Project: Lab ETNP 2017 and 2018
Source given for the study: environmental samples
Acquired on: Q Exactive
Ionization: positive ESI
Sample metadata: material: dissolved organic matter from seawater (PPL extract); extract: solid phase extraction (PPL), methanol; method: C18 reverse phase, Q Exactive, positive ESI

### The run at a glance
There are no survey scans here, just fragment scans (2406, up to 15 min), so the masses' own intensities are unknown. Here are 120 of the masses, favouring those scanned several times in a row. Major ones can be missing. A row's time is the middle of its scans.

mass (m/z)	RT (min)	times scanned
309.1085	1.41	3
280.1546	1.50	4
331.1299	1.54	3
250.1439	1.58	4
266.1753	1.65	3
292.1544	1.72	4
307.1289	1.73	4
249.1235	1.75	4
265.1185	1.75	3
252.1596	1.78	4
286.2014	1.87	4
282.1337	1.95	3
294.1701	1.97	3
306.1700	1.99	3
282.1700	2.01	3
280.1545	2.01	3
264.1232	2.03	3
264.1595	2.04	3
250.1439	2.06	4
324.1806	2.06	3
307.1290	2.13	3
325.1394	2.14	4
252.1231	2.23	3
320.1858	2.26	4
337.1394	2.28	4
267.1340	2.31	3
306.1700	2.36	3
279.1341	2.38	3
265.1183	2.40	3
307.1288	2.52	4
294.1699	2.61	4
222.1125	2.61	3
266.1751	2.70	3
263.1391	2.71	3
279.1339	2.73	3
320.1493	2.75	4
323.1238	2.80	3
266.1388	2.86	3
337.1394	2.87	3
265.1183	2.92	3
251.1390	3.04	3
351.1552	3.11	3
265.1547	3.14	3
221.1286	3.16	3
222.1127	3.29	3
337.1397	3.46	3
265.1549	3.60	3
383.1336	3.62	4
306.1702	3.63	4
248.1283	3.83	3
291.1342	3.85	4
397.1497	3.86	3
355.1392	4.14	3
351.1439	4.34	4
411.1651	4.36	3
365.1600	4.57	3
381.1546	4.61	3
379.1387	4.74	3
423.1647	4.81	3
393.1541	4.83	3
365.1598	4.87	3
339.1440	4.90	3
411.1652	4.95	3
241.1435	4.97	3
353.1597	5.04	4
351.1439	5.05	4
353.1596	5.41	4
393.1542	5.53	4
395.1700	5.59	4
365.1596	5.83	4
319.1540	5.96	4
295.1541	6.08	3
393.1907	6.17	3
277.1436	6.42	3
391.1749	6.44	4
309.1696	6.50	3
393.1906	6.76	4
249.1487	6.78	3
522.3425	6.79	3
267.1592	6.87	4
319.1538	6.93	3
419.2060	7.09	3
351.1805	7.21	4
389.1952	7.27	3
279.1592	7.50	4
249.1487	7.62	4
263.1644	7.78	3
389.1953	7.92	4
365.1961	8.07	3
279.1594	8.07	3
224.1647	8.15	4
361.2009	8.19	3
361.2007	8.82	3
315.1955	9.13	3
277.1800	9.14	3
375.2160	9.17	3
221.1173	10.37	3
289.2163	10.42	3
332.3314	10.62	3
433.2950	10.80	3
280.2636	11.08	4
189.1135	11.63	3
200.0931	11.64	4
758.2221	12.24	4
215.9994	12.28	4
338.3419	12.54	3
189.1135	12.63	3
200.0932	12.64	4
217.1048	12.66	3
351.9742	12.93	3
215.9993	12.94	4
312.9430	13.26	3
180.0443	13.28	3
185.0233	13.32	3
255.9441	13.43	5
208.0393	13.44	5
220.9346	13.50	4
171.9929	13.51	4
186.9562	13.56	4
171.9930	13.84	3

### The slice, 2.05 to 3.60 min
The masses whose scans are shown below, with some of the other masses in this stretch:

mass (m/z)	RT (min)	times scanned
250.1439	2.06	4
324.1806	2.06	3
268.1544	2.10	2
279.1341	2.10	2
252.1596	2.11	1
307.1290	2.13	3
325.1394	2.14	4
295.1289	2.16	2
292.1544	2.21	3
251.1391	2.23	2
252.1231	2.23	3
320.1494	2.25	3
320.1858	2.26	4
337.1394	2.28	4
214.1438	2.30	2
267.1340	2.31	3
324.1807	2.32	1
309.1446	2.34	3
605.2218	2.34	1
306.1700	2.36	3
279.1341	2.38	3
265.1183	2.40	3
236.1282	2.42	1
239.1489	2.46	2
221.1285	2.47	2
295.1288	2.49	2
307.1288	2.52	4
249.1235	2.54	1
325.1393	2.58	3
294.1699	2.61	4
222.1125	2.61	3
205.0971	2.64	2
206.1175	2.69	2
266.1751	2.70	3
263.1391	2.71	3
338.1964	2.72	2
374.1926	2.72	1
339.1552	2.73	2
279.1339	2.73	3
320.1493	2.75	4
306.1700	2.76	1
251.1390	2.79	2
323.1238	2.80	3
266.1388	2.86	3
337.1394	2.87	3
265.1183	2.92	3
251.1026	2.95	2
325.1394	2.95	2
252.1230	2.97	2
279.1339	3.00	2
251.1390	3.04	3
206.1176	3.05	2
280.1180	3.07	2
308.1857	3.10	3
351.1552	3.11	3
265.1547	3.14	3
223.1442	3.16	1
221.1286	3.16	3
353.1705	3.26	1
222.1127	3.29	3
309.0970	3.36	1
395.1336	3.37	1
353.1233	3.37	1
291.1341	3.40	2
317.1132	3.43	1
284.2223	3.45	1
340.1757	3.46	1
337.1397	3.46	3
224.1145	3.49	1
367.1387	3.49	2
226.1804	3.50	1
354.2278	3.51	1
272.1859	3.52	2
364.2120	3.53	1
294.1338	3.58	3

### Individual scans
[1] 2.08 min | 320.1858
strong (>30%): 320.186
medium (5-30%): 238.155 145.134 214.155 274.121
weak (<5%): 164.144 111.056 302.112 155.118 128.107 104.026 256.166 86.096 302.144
Ion formula probably C18H26NO4+.

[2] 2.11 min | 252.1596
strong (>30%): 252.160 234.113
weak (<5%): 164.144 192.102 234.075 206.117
Ion formula C14H22NO3+; adduct and structure open. This ion alone may not settle the call.

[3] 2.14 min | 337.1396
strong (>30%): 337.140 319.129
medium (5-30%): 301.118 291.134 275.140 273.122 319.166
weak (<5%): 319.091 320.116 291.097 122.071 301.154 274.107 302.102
C16H21N2O6+; most likely C16H20N2O6 as [M+H]+. No structure assigned. Confidence 0.77.
Assigned peaks:
- 275.140 = C15H19N2O3+
- 291.134 = C15H19N2O4+
- 301.118 = C16H17N2O4+
- 302.102 = C16H16NO5+
- 319.129 = C16H19N2O5+
- 337.140 = C16H21N2O6+ precursor

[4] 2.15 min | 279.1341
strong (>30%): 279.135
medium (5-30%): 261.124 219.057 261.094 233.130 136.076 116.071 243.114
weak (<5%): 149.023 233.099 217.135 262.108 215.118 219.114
Ion formula C14H19N2O4+; adduct and structure open. This scan alone may not settle the call. Confidence 0.93.
Assigned peaks:
- 116.071 = C5H10NO2+
- 136.076 = C8H10NO+
- 149.023 = C8H5O3+
- 215.118 = C13H15N2O+
- 217.135 = C13H17N2O+
- 219.114 = C12H15N2O2+
- 243.114 = C14H15N2O2+
- 261.124 = C14H17N2O3+
- 262.108 = C14H16NO4+
- 279.135 = C14H19N2O4+ precursor

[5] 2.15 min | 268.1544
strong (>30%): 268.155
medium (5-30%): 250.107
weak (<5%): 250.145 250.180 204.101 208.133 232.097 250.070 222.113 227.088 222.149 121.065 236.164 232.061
Ion formula C14H22NO4+; adduct and structure open.

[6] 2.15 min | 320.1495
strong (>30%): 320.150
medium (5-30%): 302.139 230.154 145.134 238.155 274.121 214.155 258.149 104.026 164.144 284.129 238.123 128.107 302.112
C17H22NO5+; most likely C17H21NO5 as [M+H]+. No structure assigned. Confidence 0.84.
Assigned peaks:
- 104.026 = C7H4O+•
- 128.107 = C7H14NO+
- 164.144 = C11H18N+
- 230.154 = C15H20NO+
- 238.123 = C16H16NO+
- 258.149 = C16H20NO2+
- 274.121 = C16H18O4+•
- 284.129 = C17H18NO3+
- 302.139 = C17H20NO4+
- 320.150 = C17H22NO5+ precursor

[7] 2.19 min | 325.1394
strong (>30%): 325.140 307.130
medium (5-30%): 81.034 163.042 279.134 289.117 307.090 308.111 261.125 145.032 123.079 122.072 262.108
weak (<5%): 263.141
Ion formula C15H21N2O6+; adduct and structure open.

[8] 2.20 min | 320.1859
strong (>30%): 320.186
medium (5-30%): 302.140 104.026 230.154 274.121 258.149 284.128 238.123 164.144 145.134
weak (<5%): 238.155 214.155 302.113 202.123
Ion formula probably C18H26NO4+. This scan alone may not settle the call. Confidence 0.86.
Assigned peaks:
- 104.026 = C7H4O+•
- 164.144 = C11H18N+
- 202.123 = C13H16NO+
- 230.154 = C15H20NO+
- 238.123 = C16H16NO+
- 258.149 = C16H20NO2+
- 320.186 = C18H26NO4+ precursor

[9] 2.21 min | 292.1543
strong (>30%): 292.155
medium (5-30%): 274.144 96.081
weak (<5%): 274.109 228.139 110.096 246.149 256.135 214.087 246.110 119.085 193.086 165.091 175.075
C16H22NO4+; most likely C16H21NO4 as [M+H]+. No structure assigned. Confidence 0.91.
Assigned peaks:
- 96.081 = C6H10N+
- 110.096 = C7H12N+
- 119.085 = C9H11+
- 165.091 = C10H13O2+
- 175.075 = C11H11O2+
- 193.086 = C11H13O3+
- 214.087 = C13H12NO2+
- 228.139 = C15H18NO+
- 246.149 = C15H20NO2+
- 274.144 = C16H20NO3+
- 292.155 = C16H22NO4+ precursor

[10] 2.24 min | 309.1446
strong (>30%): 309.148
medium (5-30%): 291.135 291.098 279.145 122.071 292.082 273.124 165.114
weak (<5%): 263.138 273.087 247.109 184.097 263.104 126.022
Precursor loses H2O to 291.135, 2 H2O to 273.124, CH2O2 to 263.138, C2H6O to 263.104. By mass alone: 165.114 C8H13N4+, 122.071 C6H8N3+.

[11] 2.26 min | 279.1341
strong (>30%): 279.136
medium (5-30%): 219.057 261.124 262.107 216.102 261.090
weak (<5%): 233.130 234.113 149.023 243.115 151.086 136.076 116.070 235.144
Ion formula C14H19N2O4+; adduct and structure open. This scan alone may not settle the call. Confidence 0.93.
Assigned peaks:
- 116.070 = C5H10NO2+
- 136.076 = C8H10NO+
- 149.023 = C8H5O3+
- 151.086 = C8H11N2O+
- 216.102 = C13H14NO2+
- 234.113 = C13H16NO3+
- 235.144 = C13H19N2O2+
- 261.124 = C14H17N2O3+
- 262.107 = C14H16NO4+
- 279.136 = C14H19N2O4+ precursor

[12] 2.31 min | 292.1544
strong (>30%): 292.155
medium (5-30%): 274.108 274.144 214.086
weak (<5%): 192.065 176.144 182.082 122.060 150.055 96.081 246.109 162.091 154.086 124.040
Ion formula probably C16H22NO4+. Confidence 0.89.
Assigned peaks:
- 96.081 = C6H10N+
- 122.060 = C7H8NO+
- 124.040 = C6H6NO2+
- 150.055 = C8H8NO2+
- 154.086 = C8H12NO2+
- 162.091 = C10H12NO+
- 176.144 = C12H18N+
- 182.082 = C9H12NO3+
- 192.065 = C10H10NO3+
- 214.086 = C13H12NO2+
- 274.144 = C16H20NO3+
- 292.155 = C16H22NO4+ precursor

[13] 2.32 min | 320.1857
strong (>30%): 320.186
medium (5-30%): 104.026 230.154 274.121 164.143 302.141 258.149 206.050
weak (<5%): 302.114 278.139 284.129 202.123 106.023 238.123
Ion formula probably C18H26NO4+. Confidence 0.88.
Assigned peaks:
- 104.026 = C7H4O+•
- 164.143 = C11H18N+
- 202.123 = C13H16NO+
- 230.154 = C15H20NO+
- 238.123 = C16H16NO+
- 258.149 = C16H20NO2+
- 278.139 = C15H20NO4+
- 320.186 = C18H26NO4+ precursor

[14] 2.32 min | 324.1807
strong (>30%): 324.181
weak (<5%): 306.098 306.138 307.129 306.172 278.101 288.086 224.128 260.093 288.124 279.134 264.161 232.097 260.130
Ion formula probably C17H26NO5+. This scan alone may not settle the call.

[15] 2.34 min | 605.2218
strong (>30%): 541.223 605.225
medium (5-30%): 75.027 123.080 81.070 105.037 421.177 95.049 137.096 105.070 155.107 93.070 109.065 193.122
By mass alone: 155.107 C9H15O2+, 137.096 C9H13O+, 123.080 C8H11O+, 109.065 C7H9O+, 105.070 C8H9+, 95.049 C6H7O+, 93.070 C7H9+, 81.070 C6H9+.

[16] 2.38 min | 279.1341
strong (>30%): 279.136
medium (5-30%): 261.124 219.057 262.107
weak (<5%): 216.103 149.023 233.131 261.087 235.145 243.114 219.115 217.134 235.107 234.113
Precursor loses NH3 to 262.107, H2O to 261.124, 2 H2O to 243.114, CO2 to 235.145.

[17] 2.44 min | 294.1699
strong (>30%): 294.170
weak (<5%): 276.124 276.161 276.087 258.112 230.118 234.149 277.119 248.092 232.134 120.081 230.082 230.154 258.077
Ion formula probably C16H24NO4+. Confidence 0.66.
Assigned peaks:
- 120.081 = C8H10N+
- 230.118 = C14H16NO2+
- 230.154 = C15H20NO+
- 232.134 = C14H18NO2+
- 234.149 = C14H20NO2+
- 276.161 = C16H22NO3+
- 294.170 = C16H24NO4+ precursor

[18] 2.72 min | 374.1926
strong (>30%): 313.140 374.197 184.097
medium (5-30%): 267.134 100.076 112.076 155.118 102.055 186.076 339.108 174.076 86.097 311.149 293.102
By mass alone: 174.076 C7H12NO4+, 155.118 C8H15N2O+, 112.076 C6H10NO+, 102.055 C4H8NO2+, 100.076 C5H10NO+, 86.097 C5H12N+. Formula candidates: C16H28N3O7+ 0.40.

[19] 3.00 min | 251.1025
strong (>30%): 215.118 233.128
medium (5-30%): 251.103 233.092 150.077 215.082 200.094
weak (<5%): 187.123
Ion formula probably C12H15N2O4+.

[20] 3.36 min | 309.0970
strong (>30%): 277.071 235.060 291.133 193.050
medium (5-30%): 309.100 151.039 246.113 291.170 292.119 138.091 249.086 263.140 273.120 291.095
C15H17O7+; most likely C15H16O7 as [M+H]+. No structure assigned. Confidence 0.84.
Assigned peaks:
- 151.039 = C8H7O3+
- 193.050 = C10H9O4+
- 235.060 = C12H11O5+
- 277.071 = C14H13O6+
- 309.100 = C15H17O7+ precursor

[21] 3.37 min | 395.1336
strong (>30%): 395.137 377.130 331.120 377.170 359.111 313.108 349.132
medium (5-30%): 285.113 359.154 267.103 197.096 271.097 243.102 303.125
Unassigned.

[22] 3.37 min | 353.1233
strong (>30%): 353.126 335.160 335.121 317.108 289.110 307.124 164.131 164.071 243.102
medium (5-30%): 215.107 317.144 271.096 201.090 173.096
Ion formula probably C17H21O8+.

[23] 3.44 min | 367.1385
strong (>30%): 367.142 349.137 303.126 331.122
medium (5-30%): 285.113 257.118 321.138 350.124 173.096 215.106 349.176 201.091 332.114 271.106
No annotation.

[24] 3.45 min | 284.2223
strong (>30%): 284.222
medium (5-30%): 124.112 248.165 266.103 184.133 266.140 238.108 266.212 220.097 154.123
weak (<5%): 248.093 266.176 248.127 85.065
Ion formula probably C16H30NO3+.

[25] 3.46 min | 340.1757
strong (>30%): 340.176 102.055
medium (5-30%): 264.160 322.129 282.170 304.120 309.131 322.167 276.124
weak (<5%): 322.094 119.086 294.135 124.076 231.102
Ion formula probably C17H26NO6+. This ion alone may not settle the call. Confidence 0.73.
Assigned peaks:
- 102.055 = C4H8NO2+
- 119.086 = C9H11+
- 124.076 = C7H10NO+
- 231.102 = C14H15O3+
- 264.160 = C15H22NO3+
- 282.170 = C15H24NO4+
- 340.176 = C17H26NO6+ precursor

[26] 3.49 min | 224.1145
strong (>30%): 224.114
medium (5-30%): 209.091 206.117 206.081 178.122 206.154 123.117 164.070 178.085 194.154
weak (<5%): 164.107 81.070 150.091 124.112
Ion formula probably C9H14N5O2+. Confidence 0.75.
Assigned peaks:
- 81.070 = C6H9+
- 164.107 = C8H12N4+•
- 178.085 = C8H10N4O+•
- 206.081 = C9H10N4O2+•
- 209.091 = C8H11N5O2+•
- 224.114 = C9H14N5O2+ precursor

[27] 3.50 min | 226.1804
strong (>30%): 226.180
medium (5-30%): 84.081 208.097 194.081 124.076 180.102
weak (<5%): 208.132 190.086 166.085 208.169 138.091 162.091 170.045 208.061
Ion formula probably C13H24NO2+. The call may need more than this one scan.

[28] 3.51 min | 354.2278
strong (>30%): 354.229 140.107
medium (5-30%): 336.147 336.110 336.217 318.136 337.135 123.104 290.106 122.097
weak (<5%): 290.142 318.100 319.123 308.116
C19H32NO5+; most likely C19H31NO5 as [M+H]+. No structure assigned. Confidence 0.70.
Assigned peaks:
- 122.097 = C8H12N+
- 140.107 = C8H14NO+
- 336.217 = C19H30NO4+
- 354.229 = C19H32NO5+ precursor

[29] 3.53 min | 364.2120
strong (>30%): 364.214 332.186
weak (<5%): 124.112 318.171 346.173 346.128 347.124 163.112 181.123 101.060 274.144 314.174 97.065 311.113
C20H30NO5+; most likely C20H29NO5 as [M+H]+. No structure assigned. Confidence 0.70.
Assigned peaks:
- 97.065 = C6H9O+
- 101.060 = C5H9O2+
- 124.112 = C8H14N+
- 163.112 = C11H15O+
- 181.123 = C11H17O2+
- 274.144 = C16H20NO3+
- 318.171 = C18H24NO4+
- 332.186 = C19H26NO4+
- 364.214 = C20H30NO5+ precursor

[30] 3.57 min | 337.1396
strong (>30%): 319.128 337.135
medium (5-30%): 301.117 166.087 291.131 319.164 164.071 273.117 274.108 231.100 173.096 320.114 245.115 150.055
Precursor loses NH3 to 320.114. By mass alone: 166.087 C9H12NO2+.

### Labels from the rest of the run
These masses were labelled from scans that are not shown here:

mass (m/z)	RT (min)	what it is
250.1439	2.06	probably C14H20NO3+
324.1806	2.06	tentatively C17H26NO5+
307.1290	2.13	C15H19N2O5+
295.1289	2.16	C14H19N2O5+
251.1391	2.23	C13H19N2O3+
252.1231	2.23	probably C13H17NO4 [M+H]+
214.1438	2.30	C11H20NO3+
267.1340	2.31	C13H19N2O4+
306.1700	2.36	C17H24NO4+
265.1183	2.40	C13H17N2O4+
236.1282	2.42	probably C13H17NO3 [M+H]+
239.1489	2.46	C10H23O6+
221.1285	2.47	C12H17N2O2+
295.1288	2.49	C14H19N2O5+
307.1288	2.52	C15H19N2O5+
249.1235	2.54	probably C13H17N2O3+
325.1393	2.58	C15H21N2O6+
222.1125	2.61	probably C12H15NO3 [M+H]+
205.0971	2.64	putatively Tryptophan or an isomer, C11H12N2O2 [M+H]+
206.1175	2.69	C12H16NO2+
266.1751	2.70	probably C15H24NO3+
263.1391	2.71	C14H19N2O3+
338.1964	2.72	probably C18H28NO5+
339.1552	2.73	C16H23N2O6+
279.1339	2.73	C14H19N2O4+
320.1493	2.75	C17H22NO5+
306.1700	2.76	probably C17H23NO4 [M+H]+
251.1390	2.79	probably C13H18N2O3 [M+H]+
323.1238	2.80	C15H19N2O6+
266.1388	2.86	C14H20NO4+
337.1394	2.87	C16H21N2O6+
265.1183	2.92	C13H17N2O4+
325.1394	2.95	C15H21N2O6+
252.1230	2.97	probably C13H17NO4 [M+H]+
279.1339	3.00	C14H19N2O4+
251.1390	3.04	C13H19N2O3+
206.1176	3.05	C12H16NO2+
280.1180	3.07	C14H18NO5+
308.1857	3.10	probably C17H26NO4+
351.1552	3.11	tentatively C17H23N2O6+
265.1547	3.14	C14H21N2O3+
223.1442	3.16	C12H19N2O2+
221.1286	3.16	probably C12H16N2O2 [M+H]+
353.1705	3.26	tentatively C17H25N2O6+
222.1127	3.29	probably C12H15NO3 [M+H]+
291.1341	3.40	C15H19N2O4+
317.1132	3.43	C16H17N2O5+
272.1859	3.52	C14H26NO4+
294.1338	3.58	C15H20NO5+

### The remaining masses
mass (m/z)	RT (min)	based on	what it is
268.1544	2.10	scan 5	probably C14H22NO4+
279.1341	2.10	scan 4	probably C14H19N2O4+
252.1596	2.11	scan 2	probably C14H22NO3+
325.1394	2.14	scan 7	probably C15H21N2O6+
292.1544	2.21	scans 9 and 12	probably C16H21NO4 [M+H]+
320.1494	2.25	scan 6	probably C17H21NO5 [M+H]+
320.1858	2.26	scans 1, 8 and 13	tentatively C18H26NO4+
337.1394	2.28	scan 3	probably C16H20N2O6 [M+H]+
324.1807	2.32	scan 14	tentatively C17H26NO5+
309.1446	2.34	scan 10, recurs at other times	unknown (perhaps background, or a peak's tail)
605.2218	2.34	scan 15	unknown
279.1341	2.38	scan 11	probably C14H19N2O4+
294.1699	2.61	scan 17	tentatively C16H24NO4+
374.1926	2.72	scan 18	unknown
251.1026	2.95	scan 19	tentatively C12H15N2O4+
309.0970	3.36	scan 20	probably C15H16O7 [M+H]+
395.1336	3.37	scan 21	unknown
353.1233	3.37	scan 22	tentatively C17H21O8+
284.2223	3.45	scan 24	tentatively C16H30NO3+
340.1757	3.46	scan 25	tentatively C17H26NO6+
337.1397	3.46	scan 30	unknown
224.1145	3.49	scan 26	tentatively C9H14N5O2+
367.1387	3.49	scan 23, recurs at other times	unknown (perhaps background, or a peak's tail)
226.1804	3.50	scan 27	tentatively C13H24NO2+
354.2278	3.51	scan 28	probably C19H31NO5 [M+H]+
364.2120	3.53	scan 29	probably C20H29NO5 [M+H]+